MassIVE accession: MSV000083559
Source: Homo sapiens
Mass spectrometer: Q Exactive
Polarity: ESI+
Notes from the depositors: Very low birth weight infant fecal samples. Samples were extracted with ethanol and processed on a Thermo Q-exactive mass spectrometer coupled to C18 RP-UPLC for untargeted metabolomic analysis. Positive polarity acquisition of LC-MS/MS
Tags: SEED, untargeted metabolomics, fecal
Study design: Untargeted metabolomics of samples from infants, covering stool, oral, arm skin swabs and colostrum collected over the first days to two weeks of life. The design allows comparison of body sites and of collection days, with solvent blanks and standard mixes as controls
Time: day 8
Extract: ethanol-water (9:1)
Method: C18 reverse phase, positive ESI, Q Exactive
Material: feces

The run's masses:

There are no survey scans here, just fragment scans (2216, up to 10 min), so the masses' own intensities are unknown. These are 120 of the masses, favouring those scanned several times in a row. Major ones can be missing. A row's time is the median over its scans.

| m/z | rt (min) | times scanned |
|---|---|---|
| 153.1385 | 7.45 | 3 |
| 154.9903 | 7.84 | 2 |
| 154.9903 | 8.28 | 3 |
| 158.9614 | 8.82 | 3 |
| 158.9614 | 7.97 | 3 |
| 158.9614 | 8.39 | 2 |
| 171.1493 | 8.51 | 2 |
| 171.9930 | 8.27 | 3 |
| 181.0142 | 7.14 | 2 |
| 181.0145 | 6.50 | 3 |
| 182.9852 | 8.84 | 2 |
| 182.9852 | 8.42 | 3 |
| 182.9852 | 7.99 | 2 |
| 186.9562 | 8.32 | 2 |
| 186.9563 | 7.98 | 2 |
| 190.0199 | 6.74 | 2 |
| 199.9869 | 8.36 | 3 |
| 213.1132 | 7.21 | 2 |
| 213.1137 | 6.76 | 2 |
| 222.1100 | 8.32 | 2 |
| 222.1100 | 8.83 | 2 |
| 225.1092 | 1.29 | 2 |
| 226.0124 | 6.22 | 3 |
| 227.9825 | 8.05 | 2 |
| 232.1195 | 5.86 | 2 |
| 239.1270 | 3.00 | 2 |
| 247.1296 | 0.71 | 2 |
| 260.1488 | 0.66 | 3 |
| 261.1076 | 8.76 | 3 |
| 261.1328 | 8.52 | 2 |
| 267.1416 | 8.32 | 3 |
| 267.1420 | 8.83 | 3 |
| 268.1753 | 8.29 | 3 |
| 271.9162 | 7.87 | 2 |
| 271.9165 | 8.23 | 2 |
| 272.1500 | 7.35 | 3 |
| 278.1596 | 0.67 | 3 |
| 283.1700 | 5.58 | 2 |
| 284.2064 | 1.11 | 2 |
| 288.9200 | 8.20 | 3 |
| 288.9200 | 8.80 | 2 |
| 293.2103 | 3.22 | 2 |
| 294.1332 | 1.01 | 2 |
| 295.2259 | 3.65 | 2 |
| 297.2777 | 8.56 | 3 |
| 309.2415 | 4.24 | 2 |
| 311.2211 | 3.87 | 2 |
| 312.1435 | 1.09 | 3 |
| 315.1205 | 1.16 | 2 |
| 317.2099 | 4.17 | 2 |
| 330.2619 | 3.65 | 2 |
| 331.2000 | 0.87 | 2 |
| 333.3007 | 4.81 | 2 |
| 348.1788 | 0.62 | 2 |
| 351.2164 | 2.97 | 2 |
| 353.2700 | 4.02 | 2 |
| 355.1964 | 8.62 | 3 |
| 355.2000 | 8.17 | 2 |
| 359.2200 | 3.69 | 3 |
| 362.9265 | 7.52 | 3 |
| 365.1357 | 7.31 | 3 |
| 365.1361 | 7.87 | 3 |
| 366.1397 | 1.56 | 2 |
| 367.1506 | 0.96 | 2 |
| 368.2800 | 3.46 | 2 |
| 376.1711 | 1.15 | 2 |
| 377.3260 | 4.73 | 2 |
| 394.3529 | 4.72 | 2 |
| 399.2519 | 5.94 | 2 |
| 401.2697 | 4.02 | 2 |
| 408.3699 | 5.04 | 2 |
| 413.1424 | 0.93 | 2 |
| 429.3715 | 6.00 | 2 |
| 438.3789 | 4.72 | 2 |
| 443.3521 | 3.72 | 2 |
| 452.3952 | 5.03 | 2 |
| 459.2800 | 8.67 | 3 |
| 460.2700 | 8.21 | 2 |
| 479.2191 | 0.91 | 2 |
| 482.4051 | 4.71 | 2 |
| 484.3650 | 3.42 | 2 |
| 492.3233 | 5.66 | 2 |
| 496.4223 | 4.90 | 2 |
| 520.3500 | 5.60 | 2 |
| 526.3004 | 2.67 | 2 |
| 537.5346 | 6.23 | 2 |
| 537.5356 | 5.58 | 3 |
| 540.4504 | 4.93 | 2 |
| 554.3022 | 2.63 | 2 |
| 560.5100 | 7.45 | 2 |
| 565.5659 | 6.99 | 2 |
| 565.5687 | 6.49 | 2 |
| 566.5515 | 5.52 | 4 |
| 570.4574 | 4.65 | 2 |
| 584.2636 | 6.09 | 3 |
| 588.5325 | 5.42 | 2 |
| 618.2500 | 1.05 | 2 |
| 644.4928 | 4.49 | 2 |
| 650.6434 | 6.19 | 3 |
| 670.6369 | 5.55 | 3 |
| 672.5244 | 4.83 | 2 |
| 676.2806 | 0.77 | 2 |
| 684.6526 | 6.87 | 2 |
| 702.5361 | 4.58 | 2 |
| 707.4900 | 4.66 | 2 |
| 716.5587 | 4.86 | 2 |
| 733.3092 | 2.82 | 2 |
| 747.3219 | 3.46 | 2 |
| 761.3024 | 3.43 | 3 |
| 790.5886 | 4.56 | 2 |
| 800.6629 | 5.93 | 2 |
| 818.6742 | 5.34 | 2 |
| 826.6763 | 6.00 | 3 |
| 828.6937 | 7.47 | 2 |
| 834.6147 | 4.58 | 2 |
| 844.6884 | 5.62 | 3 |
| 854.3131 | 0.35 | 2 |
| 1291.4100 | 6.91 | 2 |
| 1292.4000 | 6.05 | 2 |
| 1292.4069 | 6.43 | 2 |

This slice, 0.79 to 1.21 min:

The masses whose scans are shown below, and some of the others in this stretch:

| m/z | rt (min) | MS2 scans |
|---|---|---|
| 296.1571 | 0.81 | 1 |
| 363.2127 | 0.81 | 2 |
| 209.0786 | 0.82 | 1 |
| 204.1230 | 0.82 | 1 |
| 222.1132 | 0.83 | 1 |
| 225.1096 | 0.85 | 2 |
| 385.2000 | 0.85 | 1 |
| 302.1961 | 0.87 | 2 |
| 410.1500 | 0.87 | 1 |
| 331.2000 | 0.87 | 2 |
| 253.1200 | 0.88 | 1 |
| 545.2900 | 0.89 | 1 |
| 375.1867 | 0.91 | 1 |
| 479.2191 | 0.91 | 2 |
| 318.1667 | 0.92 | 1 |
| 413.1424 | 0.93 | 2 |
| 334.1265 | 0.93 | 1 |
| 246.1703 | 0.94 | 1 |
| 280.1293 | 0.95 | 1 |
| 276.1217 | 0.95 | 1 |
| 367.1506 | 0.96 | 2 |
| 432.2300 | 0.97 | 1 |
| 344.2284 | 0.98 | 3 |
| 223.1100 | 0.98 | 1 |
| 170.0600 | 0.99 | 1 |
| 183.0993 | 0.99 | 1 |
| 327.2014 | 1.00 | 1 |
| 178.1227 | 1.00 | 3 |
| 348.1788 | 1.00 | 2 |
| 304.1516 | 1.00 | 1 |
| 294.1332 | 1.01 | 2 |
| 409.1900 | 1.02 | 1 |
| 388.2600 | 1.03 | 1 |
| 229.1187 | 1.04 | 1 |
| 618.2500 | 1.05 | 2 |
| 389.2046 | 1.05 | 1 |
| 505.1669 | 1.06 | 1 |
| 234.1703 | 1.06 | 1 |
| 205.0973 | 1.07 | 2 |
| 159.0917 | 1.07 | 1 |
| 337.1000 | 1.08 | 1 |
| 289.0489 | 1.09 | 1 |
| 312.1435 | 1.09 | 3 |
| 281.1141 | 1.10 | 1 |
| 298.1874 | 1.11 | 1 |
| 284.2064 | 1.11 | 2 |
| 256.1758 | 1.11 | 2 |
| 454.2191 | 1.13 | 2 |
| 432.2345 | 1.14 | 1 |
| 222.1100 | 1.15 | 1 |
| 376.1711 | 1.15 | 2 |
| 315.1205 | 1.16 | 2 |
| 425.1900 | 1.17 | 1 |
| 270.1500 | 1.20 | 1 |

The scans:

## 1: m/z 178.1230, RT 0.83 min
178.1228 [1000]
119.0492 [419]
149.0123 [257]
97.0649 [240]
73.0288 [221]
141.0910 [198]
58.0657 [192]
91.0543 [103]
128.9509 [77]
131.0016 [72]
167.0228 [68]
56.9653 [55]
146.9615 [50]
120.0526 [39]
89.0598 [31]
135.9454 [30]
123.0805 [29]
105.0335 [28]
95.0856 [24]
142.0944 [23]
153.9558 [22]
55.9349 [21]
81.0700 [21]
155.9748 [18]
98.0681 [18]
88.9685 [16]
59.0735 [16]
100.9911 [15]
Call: Ion C11H16NO+, likely [M]+ of C11H16NO; structure open.

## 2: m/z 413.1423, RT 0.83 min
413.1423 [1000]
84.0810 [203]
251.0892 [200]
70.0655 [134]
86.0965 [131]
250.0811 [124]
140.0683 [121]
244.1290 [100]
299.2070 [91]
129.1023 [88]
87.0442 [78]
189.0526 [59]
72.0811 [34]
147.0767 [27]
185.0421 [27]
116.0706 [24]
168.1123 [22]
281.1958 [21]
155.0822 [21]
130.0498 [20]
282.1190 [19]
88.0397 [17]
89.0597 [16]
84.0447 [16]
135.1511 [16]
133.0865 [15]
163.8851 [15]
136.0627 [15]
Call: [M+K]+ of C15H26N4O7; a weak lead is Asn-Glu-Ile, CCC(C)C(NC(=O)C(CCC(=O)O)NC(=O)C(N)CC(N)=O)C(=O)O or something close to it. This ion alone may not settle the call.
Assigned peaks:
  m/z 413.1423 C15H26KN4O7+ (precursor)
  m/z 251.0892 C9H16KN4O2+
  m/z 250.0811 C6H17KN3O5+
  m/z 244.1290 C10H18N3O4+
  m/z 185.0421 C6H7N3O4+•
  m/z 168.1123 C8H14N3O+
  m/z 155.0822 C7H11N2O2+
  m/z 147.0767 C5H11N2O3+
  m/z 140.0683 C5H8N4O+•
  m/z 133.0865 C6H13O3+
  m/z 130.0498 C5H8NO3+
  m/z 129.1023 C6H13N2O+
  m/z 116.0706 C5H10NO2+
  m/z 89.0597 C4H9O2+
  m/z 88.0397 C3H6NO2+
  m/z 87.0442 C4H7O2+
  m/z 86.0965 C5H12N+
  m/z 84.0810 C5H10N+
  m/z 84.0447 C4H6NO+
  m/z 72.0811 C4H10N+
  m/z 70.0655 C4H8N+

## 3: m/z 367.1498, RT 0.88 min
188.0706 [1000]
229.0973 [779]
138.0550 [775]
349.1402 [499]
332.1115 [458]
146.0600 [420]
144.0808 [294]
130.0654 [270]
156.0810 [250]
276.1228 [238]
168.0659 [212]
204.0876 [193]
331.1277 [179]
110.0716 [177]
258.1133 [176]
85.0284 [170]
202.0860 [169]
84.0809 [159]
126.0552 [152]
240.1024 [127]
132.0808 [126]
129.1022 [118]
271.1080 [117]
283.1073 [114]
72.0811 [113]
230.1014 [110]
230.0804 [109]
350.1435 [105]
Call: Likely 1-beta-D-Glucopyranosyl-L-tryptophan, NC(Cc1cn(C2OC(CO)C(O)C(O)C2O)c2ccccc12)C(=O)O or a close isomer (C17H22N2O7, [M+H]+).
Assigned peaks:
  m/z 349.1402 C17H21N2O6+
  m/z 332.1115 C17H18NO6+
  m/z 331.1277 C17H19N2O5+
  m/z 283.1073 C16H15N2O3+
  m/z 276.1228 C15H18NO4+
  m/z 271.1080 C15H15N2O3+
  m/z 258.1133 C15H16NO3+
  m/z 240.1024 C15H14NO2+
  m/z 230.0804 C13H12NO3+
  m/z 229.0973 C13H13N2O2+
  m/z 204.0876 C8H14NO5+
  m/z 202.0860 C12H12NO2+
  m/z 188.0706 C11H10NO2+
  m/z 168.0659 C8H10NO3+
  m/z 156.0810 C11H10N+
  m/z 146.0600 C9H8NO+
  m/z 144.0808 C10H10N+
  m/z 138.0550 C7H8NO2+
  m/z 132.0808 C9H10N+
  m/z 130.0654 C9H8N+
  m/z 129.1022 C6H13N2O+
  m/z 126.0552 C6H8NO2+
  m/z 85.0284 C4H5O2+
  m/z 84.0809 C5H10N+
  m/z 72.0811 C4H10N+

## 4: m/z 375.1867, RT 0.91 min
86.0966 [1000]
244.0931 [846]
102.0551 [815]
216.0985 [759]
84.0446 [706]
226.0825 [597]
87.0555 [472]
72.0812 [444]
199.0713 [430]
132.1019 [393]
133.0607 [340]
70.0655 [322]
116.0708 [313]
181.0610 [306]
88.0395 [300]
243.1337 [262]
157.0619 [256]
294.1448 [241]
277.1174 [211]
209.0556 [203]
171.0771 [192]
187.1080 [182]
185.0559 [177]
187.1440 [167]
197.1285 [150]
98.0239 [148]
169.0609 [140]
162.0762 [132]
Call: Comes out with scan 2, and together they fit one molecule, C15H26N4O7, as [M+K]+ there and [M+H]+ here. [M+H]+ of C15H26N4O7; a weak lead is Asn-Glu-Ile, CCC(C)C(NC(=O)C(CCC(=O)O)NC(=O)C(N)CC(N)=O)C(=O)O or something close to it. Class: Polypeptides.
Assigned peaks:
  m/z 294.1448 C14H20N3O4+
  m/z 277.1174 C14H17N2O4+
  m/z 244.0931 C9H14N3O5+
  m/z 243.1337 C11H19N2O4+
  m/z 226.0825 C9H12N3O4+
  m/z 216.0985 C8H14N3O4+
  m/z 199.0713 C8H11N2O4+
  m/z 197.1285 C10H17N2O2+
  m/z 187.1440 C9H19N2O2+
  m/z 187.1080 C8H15N2O3+
  m/z 185.0559 C7H9N2O4+
  m/z 181.0610 C8H9N2O3+
  m/z 171.0771 C7H11N2O3+
  m/z 169.0609 C7H9N2O3+
  m/z 162.0762 C6H12NO4+
  m/z 157.0619 C6H9N2O3+
  m/z 133.0607 C4H9N2O3+
  m/z 132.1019 C6H14NO2+
  m/z 116.0708 C5H10NO2+
  m/z 102.0551 C4H8NO2+
  m/z 98.0239 C4H4NO2+
  m/z 88.0395 C3H6NO2+
  m/z 87.0555 C3H7N2O+
  m/z 86.0966 C5H12N+
  m/z 84.0446 C4H6NO+
  m/z 72.0812 C4H10N+
  m/z 70.0655 C4H8N+
Structure candidates for C15H26N4O7 [M+H]+, most likely first:
  Asn-Glu-Ile, CCC(C)C(NC(=O)C(CCC(=O)O)NC(=O)C(N)CC(N)=O)C(=O)O: 0.34
  Asn-Glu-Leu, CC(C)CC(NC(=O)C(CCC(=O)O)NC(=O)C(N)CC(N)=O)C(=O)O: 0.03
  not listed: 0.63

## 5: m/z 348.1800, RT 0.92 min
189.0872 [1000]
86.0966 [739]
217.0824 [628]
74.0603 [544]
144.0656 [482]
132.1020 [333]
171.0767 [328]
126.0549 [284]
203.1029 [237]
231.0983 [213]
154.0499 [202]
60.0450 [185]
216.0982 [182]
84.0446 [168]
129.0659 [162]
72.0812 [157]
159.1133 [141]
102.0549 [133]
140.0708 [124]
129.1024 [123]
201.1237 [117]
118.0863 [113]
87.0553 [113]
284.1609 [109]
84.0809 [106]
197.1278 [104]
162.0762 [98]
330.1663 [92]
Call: Ion formula probably C19H26NO5+. This scan alone may not settle the call.
Assigned peaks:
  m/z 284.1609 C15H24O5+•
  m/z 162.0762 C6H12NO4+
  m/z 154.0499 C7H8NO3+
  m/z 144.0656 C6H10NO3+
  m/z 140.0708 C7H10NO2+
  m/z 132.1020 C6H14NO2+
  m/z 126.0549 C6H8NO2+
  m/z 118.0863 C5H12NO2+
  m/z 102.0549 C4H8NO2+
  m/z 86.0966 C5H12N+
  m/z 84.0809 C5H10N+
  m/z 84.0446 C4H6NO+
  m/z 74.0603 C3H8NO+
  m/z 72.0812 C4H10N+
  m/z 60.0450 C2H6NO+

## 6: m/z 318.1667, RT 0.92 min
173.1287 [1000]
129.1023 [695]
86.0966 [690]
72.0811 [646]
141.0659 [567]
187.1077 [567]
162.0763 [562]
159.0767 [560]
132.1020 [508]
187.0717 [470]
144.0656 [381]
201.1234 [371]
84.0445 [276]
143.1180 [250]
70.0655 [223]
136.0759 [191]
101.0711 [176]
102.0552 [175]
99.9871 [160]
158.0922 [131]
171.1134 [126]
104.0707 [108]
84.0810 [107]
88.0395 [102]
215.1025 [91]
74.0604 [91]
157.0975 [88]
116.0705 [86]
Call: Fragments with one fitting formula: 144.0656 C6H10NO3+, 116.0705 C5H10NO2+, 104.0707 C4H10NO2+, 102.0552 C4H8NO2+, 101.0711 C4H9N2O+, 88.0395 C3H6NO2+, 86.0966 C5H12N+, 84.0810 C5H10N+, 84.0445 C4H6NO+, 74.0604 C3H8NO+, 72.0811 C4H10N+, 70.0655 C4H8N+. Candidate ion formulas, none certain: C13H24N3O6+ 0.15. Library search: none.

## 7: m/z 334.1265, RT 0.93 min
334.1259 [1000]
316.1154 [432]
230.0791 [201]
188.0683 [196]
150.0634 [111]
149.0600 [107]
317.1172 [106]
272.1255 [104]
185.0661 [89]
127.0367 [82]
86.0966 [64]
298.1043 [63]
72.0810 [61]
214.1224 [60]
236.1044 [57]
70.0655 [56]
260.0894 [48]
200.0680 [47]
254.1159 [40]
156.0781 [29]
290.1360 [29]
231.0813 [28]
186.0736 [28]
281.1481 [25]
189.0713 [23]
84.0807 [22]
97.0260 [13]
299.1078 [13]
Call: Ion C15H21NNaO6+, likely [M+Na]+ of C15H21NO6; structure open.
Assigned peaks:
  m/z 334.1259 C15H21NNaO6+ (precursor)
  m/z 316.1154 C15H19NNaO5+
  m/z 290.1360 C14H21NNaO4+
  m/z 272.1255 C14H19NNaO3+
  m/z 260.0894 C12H15NNaO4+
  m/z 254.1159 C14H17NNaO2+
  m/z 230.0791 C11H13NNaO3+
  m/z 214.1224 C14H16NO+
  m/z 200.0680 C10H11NNaO2+
  m/z 188.0683 C9H11NNaO2+
  m/z 186.0736 C6H13NNaO4+
  m/z 156.0781 C9H11NNa+
  m/z 149.0600 C9H9O2+
  m/z 127.0367 C4H8NaO3+
  m/z 86.0966 C5H12N+
  m/z 84.0807 C5H10N+
  m/z 72.0810 C4H10N+
  m/z 70.0655 C4H8N+

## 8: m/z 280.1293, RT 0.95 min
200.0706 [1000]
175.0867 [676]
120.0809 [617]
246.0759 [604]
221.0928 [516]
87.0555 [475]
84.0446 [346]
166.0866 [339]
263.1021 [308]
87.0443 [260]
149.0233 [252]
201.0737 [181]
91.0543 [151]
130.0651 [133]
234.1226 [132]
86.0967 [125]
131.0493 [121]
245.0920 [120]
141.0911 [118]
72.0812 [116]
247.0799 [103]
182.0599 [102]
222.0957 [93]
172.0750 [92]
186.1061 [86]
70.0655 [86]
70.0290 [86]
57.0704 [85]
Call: Formula C13H17N3O4, ion [M+H]+. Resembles asparaginyl-phenylalanine (NC(=O)CC(N)C(=O)NC(Cc1ccccc1)C(=O)O) but not peak for peak; possibly an isomer. (Organic acids and derivatives > Carboxylic acids and derivatives).
Assigned peaks:
  m/z 263.1021 C13H15N2O4+
  m/z 245.0920 C13H13N2O3+
  m/z 234.1226 C12H16N3O2+
  m/z 221.0928 C11H13N2O3+
  m/z 200.0706 C12H10NO2+
  m/z 182.0599 C12H8NO+
  m/z 175.0867 C10H11N2O+
  m/z 172.0750 C11H10NO+
  m/z 166.0866 C9H12NO2+
  m/z 149.0233 C8H5O3+
  m/z 131.0493 C9H7O+
  m/z 130.0651 C9H8N+
  m/z 120.0809 C8H10N+
  m/z 91.0543 C7H7+
  m/z 87.0555 C3H7N2O+
  m/z 86.0967 C5H12N+
  m/z 72.0812 C4H10N+
  m/z 70.0655 C4H8N+
  m/z 70.0290 C3H4NO+

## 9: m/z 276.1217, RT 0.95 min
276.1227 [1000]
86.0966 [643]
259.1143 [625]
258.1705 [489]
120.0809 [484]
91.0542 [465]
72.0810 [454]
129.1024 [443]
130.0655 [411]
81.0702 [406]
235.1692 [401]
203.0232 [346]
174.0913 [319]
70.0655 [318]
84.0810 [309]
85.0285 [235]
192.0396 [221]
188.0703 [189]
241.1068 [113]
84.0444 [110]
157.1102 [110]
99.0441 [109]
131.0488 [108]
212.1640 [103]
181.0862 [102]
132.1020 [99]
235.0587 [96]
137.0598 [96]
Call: Ion formula probably C13H19NNaO4+. This scan alone may not settle the call.
Assigned peaks:
  m/z 276.1227 C13H19NNaO4+ (precursor)
  m/z 192.0396 C8H9NaO4+•
  m/z 188.0703 C11H10NO2+
  m/z 181.0862 C10H13O3+
  m/z 174.0913 C11H12NO+
  m/z 137.0598 C8H9O2+
  m/z 132.1020 C6H14NO2+
  m/z 131.0488 C9H7O+
  m/z 130.0655 C9H8N+
  m/z 120.0809 C8H10N+
  m/z 99.0441 C5H7O2+
  m/z 91.0542 C7H7+
  m/z 86.0966 C5H12N+
  m/z 85.0285 C4H5O2+
  m/z 84.0810 C5H10N+
  m/z 84.0444 C4H6NO+
  m/z 81.0702 C6H9+
  m/z 72.0810 C4H10N+
  m/z 70.0655 C4H8N+

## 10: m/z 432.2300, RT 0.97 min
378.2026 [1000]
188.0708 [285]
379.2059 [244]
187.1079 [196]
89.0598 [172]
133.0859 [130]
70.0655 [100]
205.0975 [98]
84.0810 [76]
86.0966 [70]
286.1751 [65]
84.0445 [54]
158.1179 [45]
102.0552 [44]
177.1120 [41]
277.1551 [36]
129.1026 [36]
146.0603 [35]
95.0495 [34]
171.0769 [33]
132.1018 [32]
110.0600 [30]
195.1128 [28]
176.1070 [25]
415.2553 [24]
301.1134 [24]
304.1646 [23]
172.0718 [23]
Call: Fragments with one fitting formula: 89.0598 C4H9O2+, 86.0966 C5H12N+, 84.0810 C5H10N+, 84.0445 C4H6NO+, 70.0655 C4H8N+. No formula scored well. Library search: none.

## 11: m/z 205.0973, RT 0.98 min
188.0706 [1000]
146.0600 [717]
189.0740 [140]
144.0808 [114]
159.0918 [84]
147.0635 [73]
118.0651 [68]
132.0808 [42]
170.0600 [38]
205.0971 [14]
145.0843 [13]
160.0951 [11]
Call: Level 2: Tryptophan | C11H12N2O2 | [M+H]+ | NC(Cc1c[nH]c2ccccc12)C(=O)O Ambiguous: O=C(O)CNCc1c[nH]c2ccccc12 fits too.
Assigned peaks:
  m/z 205.0971 C11H13N2O2+ (precursor)
  m/z 188.0706 C11H10NO2+
  m/z 170.0600 C11H8NO+
  m/z 159.0918 C10H11N2+
  m/z 146.0600 C9H8NO+
  m/z 144.0808 C10H10N+
  m/z 132.0808 C9H10N+
  m/z 118.0651 C8H8N+

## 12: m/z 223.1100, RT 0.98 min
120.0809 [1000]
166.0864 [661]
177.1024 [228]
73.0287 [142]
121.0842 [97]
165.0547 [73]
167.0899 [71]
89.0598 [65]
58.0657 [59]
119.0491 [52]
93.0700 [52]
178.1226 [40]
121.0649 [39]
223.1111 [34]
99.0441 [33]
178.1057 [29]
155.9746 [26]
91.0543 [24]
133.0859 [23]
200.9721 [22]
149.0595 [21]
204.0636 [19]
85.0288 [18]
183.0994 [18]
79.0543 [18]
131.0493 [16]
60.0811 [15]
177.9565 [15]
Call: Fragments with one fitting formula: 93.0700 C7H9+, 89.0598 C4H9O2+, 73.0287 C3H5O2+, 58.0657 C3H8N+. No formula scored well. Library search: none.

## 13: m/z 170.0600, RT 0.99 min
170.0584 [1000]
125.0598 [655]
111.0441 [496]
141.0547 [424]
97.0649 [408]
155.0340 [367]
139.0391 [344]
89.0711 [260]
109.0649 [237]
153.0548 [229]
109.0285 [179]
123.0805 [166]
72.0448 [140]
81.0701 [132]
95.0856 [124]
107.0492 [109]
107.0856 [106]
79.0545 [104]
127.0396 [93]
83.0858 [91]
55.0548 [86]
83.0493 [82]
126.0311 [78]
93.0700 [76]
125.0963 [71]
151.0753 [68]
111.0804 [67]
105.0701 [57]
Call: Fragments with one fitting formula: 107.0856 C8H11+, 105.0701 C8H9+, 95.0856 C7H11+, 93.0700 C7H9+, 89.0711 C3H9N2O+, 55.0548 C4H7+. No formula scored well. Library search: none.

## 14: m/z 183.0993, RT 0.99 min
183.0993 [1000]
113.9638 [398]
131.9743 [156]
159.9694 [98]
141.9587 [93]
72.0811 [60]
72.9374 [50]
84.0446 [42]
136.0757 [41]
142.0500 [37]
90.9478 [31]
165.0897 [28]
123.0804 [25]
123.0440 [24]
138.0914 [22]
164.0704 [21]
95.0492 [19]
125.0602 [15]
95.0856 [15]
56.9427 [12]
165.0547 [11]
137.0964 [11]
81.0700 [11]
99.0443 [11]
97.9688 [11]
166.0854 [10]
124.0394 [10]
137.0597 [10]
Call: The ion is C6H11N6O+. This scan alone may not settle the call.

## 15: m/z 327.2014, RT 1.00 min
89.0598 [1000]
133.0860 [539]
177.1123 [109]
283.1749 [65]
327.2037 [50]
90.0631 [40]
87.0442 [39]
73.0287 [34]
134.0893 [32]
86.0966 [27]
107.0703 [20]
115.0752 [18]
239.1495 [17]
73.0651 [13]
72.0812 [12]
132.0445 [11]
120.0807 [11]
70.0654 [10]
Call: Tentatively heptaethylene glycol, OCCOCCOCCOCCOCCOCCOCCO (C14H30O8, [M+H]+).
Assigned peaks:
  m/z 327.2037 C14H31O8+ (precursor)
  m/z 283.1749 C12H27O7+
  m/z 177.1123 C8H17O4+
  m/z 133.0860 C6H13O3+
  m/z 89.0598 C4H9O2+
Structure candidates for C14H30O8 [M+H]+, most likely first:
  heptaethylene glycol, OCCOCCOCCOCCOCCOCCOCCO: 0.58
  not listed: 0.42

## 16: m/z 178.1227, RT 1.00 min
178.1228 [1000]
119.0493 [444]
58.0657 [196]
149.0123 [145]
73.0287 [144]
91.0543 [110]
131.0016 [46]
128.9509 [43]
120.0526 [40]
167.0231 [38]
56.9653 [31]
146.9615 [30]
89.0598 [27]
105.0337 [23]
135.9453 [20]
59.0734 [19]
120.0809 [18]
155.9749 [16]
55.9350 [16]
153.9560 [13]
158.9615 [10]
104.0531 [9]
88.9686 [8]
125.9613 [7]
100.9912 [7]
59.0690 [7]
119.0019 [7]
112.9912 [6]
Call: Ion C11H16NO+, likely [M]+ of C11H16NO; structure open.
Assigned peaks:
  m/z 178.1228 C11H16NO+ (precursor)
  m/z 120.0809 C8H10N+
  m/z 119.0493 C8H7O+
  m/z 105.0337 C7H5O+
  m/z 91.0543 C7H7+
  m/z 58.0657 C3H8N+
Structure candidates for C11H16NO [M]+, most likely first:
  trimethyl(phenacyl)azanium, C[N+](C)(C)CC(=O)c1ccccc1: 0.51
  not listed: 0.49

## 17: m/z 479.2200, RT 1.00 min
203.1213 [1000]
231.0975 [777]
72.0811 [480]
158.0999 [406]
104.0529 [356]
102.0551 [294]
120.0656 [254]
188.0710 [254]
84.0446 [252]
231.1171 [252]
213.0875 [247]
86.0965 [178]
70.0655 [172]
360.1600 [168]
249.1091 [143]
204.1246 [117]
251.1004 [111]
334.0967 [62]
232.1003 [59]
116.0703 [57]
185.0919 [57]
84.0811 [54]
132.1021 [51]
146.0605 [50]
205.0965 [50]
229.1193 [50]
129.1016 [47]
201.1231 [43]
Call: Ion C19H35N4O8S+, likely [M+H]+ of C19H34N4O8S; structure open. Class: Carboxylic acids and derivatives.
Assigned peaks:
  m/z 360.1600 C15H26N3O5S+
  m/z 334.0967 C13H20NO7S+
  m/z 249.1091 C9H17N2O6+
  m/z 231.0975 C9H15N2O5+
  m/z 229.1193 C10H17N2O4+
  m/z 213.0875 C9H13N2O4+
  m/z 205.0965 C11H13N2O2+
  m/z 203.1213 C9H19N2OS+
  m/z 201.1231 C9H17N2O3+
  m/z 188.0710 C11H10NO2+
  m/z 185.0919 C8H13N2O3+
  m/z 158.0999 C8H16NS+
  m/z 146.0605 C9H8NO+
  m/z 132.1021 C6H14NO2+
  m/z 129.1016 C6H13N2O+
  m/z 120.0656 C4H10NO3+
  m/z 116.0703 C5H10NO2+
  m/z 104.0529 C4H10NS+
  m/z 102.0551 C4H8NO2+
  m/z 86.0965 C5H12N+
  m/z 84.0811 C5H10N+
  m/z 84.0446 C4H6NO+
  m/z 72.0811 C4H10N+
  m/z 70.0655 C4H8N+
Structure candidates for C19H34N4O8S [M+H]+, most likely first:
  CSCCC(N)C(=O)NC(C(=O)NC(CCC(=O)O)C(=O)NC(C(=O)O)C(C)O)C(C)C (in silico): 0.18
  not listed: 0.82

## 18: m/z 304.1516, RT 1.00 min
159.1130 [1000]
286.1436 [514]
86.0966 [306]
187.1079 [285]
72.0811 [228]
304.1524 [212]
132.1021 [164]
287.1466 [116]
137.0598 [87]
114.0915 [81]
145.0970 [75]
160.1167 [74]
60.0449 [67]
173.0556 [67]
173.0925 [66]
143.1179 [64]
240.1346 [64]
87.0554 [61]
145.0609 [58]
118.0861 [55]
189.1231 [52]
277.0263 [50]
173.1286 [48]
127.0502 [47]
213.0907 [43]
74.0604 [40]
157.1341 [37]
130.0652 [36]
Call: Ion formula probably C17H22NO4+.

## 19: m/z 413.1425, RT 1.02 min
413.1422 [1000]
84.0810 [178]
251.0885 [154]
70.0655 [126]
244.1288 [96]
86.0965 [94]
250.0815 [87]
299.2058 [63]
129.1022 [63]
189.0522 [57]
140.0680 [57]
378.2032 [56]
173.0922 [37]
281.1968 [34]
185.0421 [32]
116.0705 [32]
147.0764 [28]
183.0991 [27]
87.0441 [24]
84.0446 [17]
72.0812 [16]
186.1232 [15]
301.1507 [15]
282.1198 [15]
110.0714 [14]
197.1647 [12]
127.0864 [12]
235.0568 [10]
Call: Neutral losses: C6H10O5 to 251.0885. Fragments with one fitting formula: 116.0705 C5H10NO2+, 87.0441 C4H7O2+, 86.0965 C5H12N+, 84.0810 C5H10N+, 84.0446 C4H6NO+, 72.0812 C4H10N+, 70.0655 C4H8N+. No formula scored well. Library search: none.

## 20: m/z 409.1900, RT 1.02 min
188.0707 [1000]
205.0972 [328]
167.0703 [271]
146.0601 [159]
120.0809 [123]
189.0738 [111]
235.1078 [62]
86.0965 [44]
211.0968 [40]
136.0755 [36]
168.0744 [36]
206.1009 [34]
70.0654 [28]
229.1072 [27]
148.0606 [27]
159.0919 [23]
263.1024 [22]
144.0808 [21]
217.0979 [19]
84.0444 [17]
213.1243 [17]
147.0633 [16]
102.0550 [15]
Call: Elutes with scan 11, and together they fit one molecule, C11H12N2O2, as [M+H]+ there and [2M+H]+ here. The ion is then C22H25N4O4+.
Assigned peaks:
  m/z 235.1078 C12H15N2O3+
  m/z 205.0972 C11H13N2O2+
  m/z 188.0707 C11H10NO2+
  m/z 167.0703 C9H11O3+
  m/z 146.0601 C9H8NO+
  m/z 120.0809 C8H10N+
  m/z 86.0965 C5H12N+

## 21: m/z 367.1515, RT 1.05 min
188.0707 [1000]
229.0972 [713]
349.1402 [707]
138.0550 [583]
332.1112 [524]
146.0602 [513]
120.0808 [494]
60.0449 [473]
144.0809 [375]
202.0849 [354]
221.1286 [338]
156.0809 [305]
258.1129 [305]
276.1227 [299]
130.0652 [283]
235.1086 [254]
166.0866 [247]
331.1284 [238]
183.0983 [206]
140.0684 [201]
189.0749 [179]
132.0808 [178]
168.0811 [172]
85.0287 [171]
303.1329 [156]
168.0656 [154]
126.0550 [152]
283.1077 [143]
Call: Likely 1-beta-D-Glucopyranosyl-L-tryptophan, NC(Cc1cn(C2OC(CO)C(O)C(O)C2O)c2ccccc12)C(=O)O or a close isomer (C17H22N2O7, [M+H]+).
Assigned peaks:
  m/z 349.1402 C17H21N2O6+
  m/z 332.1112 C17H18NO6+
  m/z 331.1284 C17H19N2O5+
  m/z 303.1329 C16H19N2O4+
  m/z 283.1077 C16H15N2O3+
  m/z 276.1227 C15H18NO4+
  m/z 258.1129 C15H16NO3+
  m/z 235.1086 C12H15N2O3+
  m/z 229.0972 C13H13N2O2+
  m/z 221.1286 C12H17N2O2+
  m/z 202.0849 C12H12NO2+
  m/z 188.0707 C11H10NO2+
  m/z 183.0983 C5H15N2O5+
  m/z 168.0811 C12H10N+
  m/z 168.0656 C8H10NO3+
  m/z 166.0866 C9H12NO2+
  m/z 156.0809 C11H10N+
  m/z 146.0602 C9H8NO+
  m/z 144.0809 C10H10N+
  m/z 138.0550 C7H8NO2+
  m/z 132.0808 C9H10N+
  m/z 130.0652 C9H8N+
  m/z 126.0550 C6H8NO2+
  m/z 120.0808 C8H10N+
  m/z 85.0287 C4H5O2+
  m/z 60.0449 C2H6NO+

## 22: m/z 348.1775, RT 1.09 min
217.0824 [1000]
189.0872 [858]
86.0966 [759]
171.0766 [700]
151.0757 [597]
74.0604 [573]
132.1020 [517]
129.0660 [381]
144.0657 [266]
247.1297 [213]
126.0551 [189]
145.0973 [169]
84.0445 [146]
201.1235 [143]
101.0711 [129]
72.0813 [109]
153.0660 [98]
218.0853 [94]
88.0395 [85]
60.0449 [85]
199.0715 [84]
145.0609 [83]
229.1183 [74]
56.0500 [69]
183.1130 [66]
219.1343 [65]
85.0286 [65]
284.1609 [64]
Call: Ion C14H26N3O7+, likely [M+H]+ of C14H25N3O7; structure open.
Assigned peaks:
  m/z 284.1609 C13H22N3O4+
  m/z 247.1297 C10H19N2O5+
  m/z 229.1183 C10H17N2O4+
  m/z 219.1343 C9H19N2O4+
  m/z 217.0824 C8H13N2O5+
  m/z 201.1235 C9H17N2O3+
  m/z 199.0715 C8H11N2O4+
  m/z 189.0872 C7H13N2O4+
  m/z 183.1130 C9H15N2O2+
  m/z 171.0766 C7H11N2O3+
  m/z 153.0660 C7H9N2O2+
  m/z 151.0757 C9H11O2+
  m/z 145.0973 C6H13N2O2+
  m/z 145.0609 C5H9N2O3+
  m/z 144.0657 C6H10NO3+
  m/z 132.1020 C6H14NO2+
  m/z 129.0660 C5H9N2O2+
  m/z 126.0551 C6H8NO2+
  m/z 101.0711 C4H9N2O+
  m/z 88.0395 C3H6NO2+
  m/z 86.0966 C5H12N+
  m/z 85.0286 C4H5O2+
  m/z 84.0445 C4H6NO+
  m/z 74.0604 C3H8NO+
  m/z 72.0813 C4H10N+
  m/z 60.0449 C2H6NO+
  m/z 56.0500 C3H6N+

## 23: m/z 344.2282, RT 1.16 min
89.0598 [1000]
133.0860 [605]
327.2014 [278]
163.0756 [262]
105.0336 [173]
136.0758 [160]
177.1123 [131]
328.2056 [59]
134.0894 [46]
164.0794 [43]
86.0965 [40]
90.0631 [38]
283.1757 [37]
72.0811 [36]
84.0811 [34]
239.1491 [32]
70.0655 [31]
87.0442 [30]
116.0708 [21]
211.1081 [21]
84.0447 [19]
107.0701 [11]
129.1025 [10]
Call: [M+NH4]+ of C14H30O8, probably heptaethylene glycol, OCCOCCOCCOCCOCCOCCOCCO. Class: Organooxygen compounds.
Assigned peaks:
  m/z 327.2014 C14H31O8+
  m/z 177.1123 C8H17O4+ from *CCOCCOCCOCCO
  m/z 163.0756 C10H11O2+
  m/z 133.0860 C6H13O3+ from *CCOCCOCCO
  m/z 105.0336 C7H5O+
  m/z 89.0598 C4H9O2+ from *CCOCCO
Structure candidates for C14H30O8 [M+NH4]+, most likely first:
  heptaethylene glycol, OCCOCCOCCOCCOCCOCCOCCO: 0.86
  not listed: 0.14

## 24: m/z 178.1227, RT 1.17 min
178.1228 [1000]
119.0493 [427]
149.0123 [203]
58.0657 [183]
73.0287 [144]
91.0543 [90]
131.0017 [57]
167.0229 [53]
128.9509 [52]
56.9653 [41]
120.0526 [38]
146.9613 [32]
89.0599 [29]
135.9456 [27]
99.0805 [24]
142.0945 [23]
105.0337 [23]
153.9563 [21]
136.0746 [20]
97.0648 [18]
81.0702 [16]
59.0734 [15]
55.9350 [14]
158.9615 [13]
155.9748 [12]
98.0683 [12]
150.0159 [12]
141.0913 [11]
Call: [M]+ of C11H16NO; a weak lead is trimethyl(phenacyl)azanium, C[N+](C)(C)CC(=O)c1ccccc1 or something close to it.
Assigned peaks:
  m/z 178.1228 C11H16NO+ (precursor)
  m/z 136.0746 C8H10NO+
  m/z 119.0493 C8H7O+
  m/z 105.0337 C7H5O+
  m/z 99.0805 C6H11O+
  m/z 97.0648 C6H9O+
  m/z 91.0543 C7H7+
  m/z 58.0657 C3H8N+
Structure candidates for C11H16NO [M]+, most likely first:
  trimethyl(phenacyl)azanium, C[N+](C)(C)CC(=O)c1ccccc1: 0.25
  not listed: 0.75

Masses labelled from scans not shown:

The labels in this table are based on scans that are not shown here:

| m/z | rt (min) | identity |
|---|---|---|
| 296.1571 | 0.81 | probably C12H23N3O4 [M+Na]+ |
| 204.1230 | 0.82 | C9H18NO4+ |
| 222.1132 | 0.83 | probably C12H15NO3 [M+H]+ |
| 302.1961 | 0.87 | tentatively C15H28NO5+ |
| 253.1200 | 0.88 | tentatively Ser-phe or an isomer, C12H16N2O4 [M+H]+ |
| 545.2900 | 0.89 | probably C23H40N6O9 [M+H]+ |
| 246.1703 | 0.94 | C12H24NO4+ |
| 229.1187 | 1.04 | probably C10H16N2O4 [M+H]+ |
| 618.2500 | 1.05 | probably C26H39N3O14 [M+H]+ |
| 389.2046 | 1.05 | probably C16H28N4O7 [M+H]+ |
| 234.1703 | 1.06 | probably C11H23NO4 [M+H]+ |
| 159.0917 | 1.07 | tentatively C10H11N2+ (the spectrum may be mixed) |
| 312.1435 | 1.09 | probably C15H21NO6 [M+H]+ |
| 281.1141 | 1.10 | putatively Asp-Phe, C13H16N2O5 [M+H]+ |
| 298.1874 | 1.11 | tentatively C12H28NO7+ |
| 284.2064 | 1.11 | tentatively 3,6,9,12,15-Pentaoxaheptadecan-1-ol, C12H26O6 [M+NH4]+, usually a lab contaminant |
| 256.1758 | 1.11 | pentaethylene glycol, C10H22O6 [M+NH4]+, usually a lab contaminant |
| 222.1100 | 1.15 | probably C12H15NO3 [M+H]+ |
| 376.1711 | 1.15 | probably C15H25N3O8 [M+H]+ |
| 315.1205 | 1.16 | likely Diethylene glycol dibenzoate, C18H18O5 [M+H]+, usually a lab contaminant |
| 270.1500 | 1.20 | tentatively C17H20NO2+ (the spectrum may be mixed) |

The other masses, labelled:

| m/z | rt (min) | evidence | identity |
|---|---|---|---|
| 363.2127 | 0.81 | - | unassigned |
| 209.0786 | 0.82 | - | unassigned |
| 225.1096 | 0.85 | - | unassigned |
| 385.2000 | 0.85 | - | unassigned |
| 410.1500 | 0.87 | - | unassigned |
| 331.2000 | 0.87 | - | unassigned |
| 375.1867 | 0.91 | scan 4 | tentatively Asn-Glu-Ile or an isomer, C15H26N4O7 [M+H]+ |
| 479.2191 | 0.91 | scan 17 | probably C19H34N4O8S [M+H]+ |
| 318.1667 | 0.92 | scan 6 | unassigned |
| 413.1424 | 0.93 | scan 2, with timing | probably [M+K]+ of the molecule that gives 375.1867 (tentatively Asn-Glu-Ile or an isomer) |
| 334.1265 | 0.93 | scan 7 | probably C15H21NO6 [M+Na]+ |
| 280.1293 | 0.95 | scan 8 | tentatively asparaginyl-phenylalanine or an isomer, C13H17N3O4 [M+H]+ |
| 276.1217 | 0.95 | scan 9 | tentatively C13H19NNaO4+ |
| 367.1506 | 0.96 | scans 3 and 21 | likely 1-beta-D-Glucopyranosyl-L-tryptophan or an isomer, C17H22N2O7 [M+H]+ |
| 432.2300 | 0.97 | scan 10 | unassigned |
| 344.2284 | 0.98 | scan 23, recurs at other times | likely heptaethylene glycol, C14H30O8 [M+NH4]+, usually a lab contaminant (perhaps background, or a peak's tail) |
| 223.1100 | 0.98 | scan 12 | unassigned |
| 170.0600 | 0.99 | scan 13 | unassigned |
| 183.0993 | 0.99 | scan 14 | probably C6H11N6O+ |
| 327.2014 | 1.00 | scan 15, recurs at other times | tentatively heptaethylene glycol, C14H30O8 [M+H]+, usually a lab contaminant (perhaps background, or a peak's tail) |
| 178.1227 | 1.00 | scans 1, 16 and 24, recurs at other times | tentatively trimethyl(phenacyl)azanium or an isomer, C11H16NO [M]+ (perhaps background, or a peak's tail) |
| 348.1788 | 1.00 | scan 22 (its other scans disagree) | probably C14H25N3O7 [M+H]+ |
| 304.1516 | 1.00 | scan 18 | tentatively C17H22NO4+ |
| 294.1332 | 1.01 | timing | probably [M+H-H2O]+ of the molecule that gives 312.1435 (C15H21NO6) |
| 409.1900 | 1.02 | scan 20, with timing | probably [2M+H]+ of the molecule that gives 205.0973 (putatively Tryptophan or an isomer) |
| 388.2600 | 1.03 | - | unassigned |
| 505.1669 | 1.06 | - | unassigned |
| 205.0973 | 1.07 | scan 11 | putatively Tryptophan or an isomer, C11H12N2O2 [M+H]+ |
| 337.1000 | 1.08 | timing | probably [M+Na]+ of the molecule that gives 315.1205 (likely Diethylene glycol dibenzoate), usually a lab contaminant |
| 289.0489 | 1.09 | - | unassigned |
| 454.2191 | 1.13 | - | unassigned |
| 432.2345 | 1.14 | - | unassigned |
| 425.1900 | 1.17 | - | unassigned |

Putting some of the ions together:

- At 0.91 min, 2 masses probably come from one molecule, tentatively Asn-Glu-Ile or an isomer (C15H26N4O7): 375.1867 [M+H]+ and 413.1424 [M+K]+.
- At 1.07 min, 2 masses probably come from one molecule, putatively Tryptophan or an isomer (C11H12N2O2): 205.0973 [M+H]+ and 409.1900 [2M+H]+.
- At 1.09 min, 2 masses probably come from one molecule, C15H21NO6: 312.1435 [M+H]+ and 294.1332 [M+H-H2O]+.
- At 1.16 min, 2 masses probably come from one molecule, likely Diethylene glycol dibenzoate (C18H18O5), usually a lab contaminant: 315.1205 [M+H]+ and 337.1000 [M+Na]+.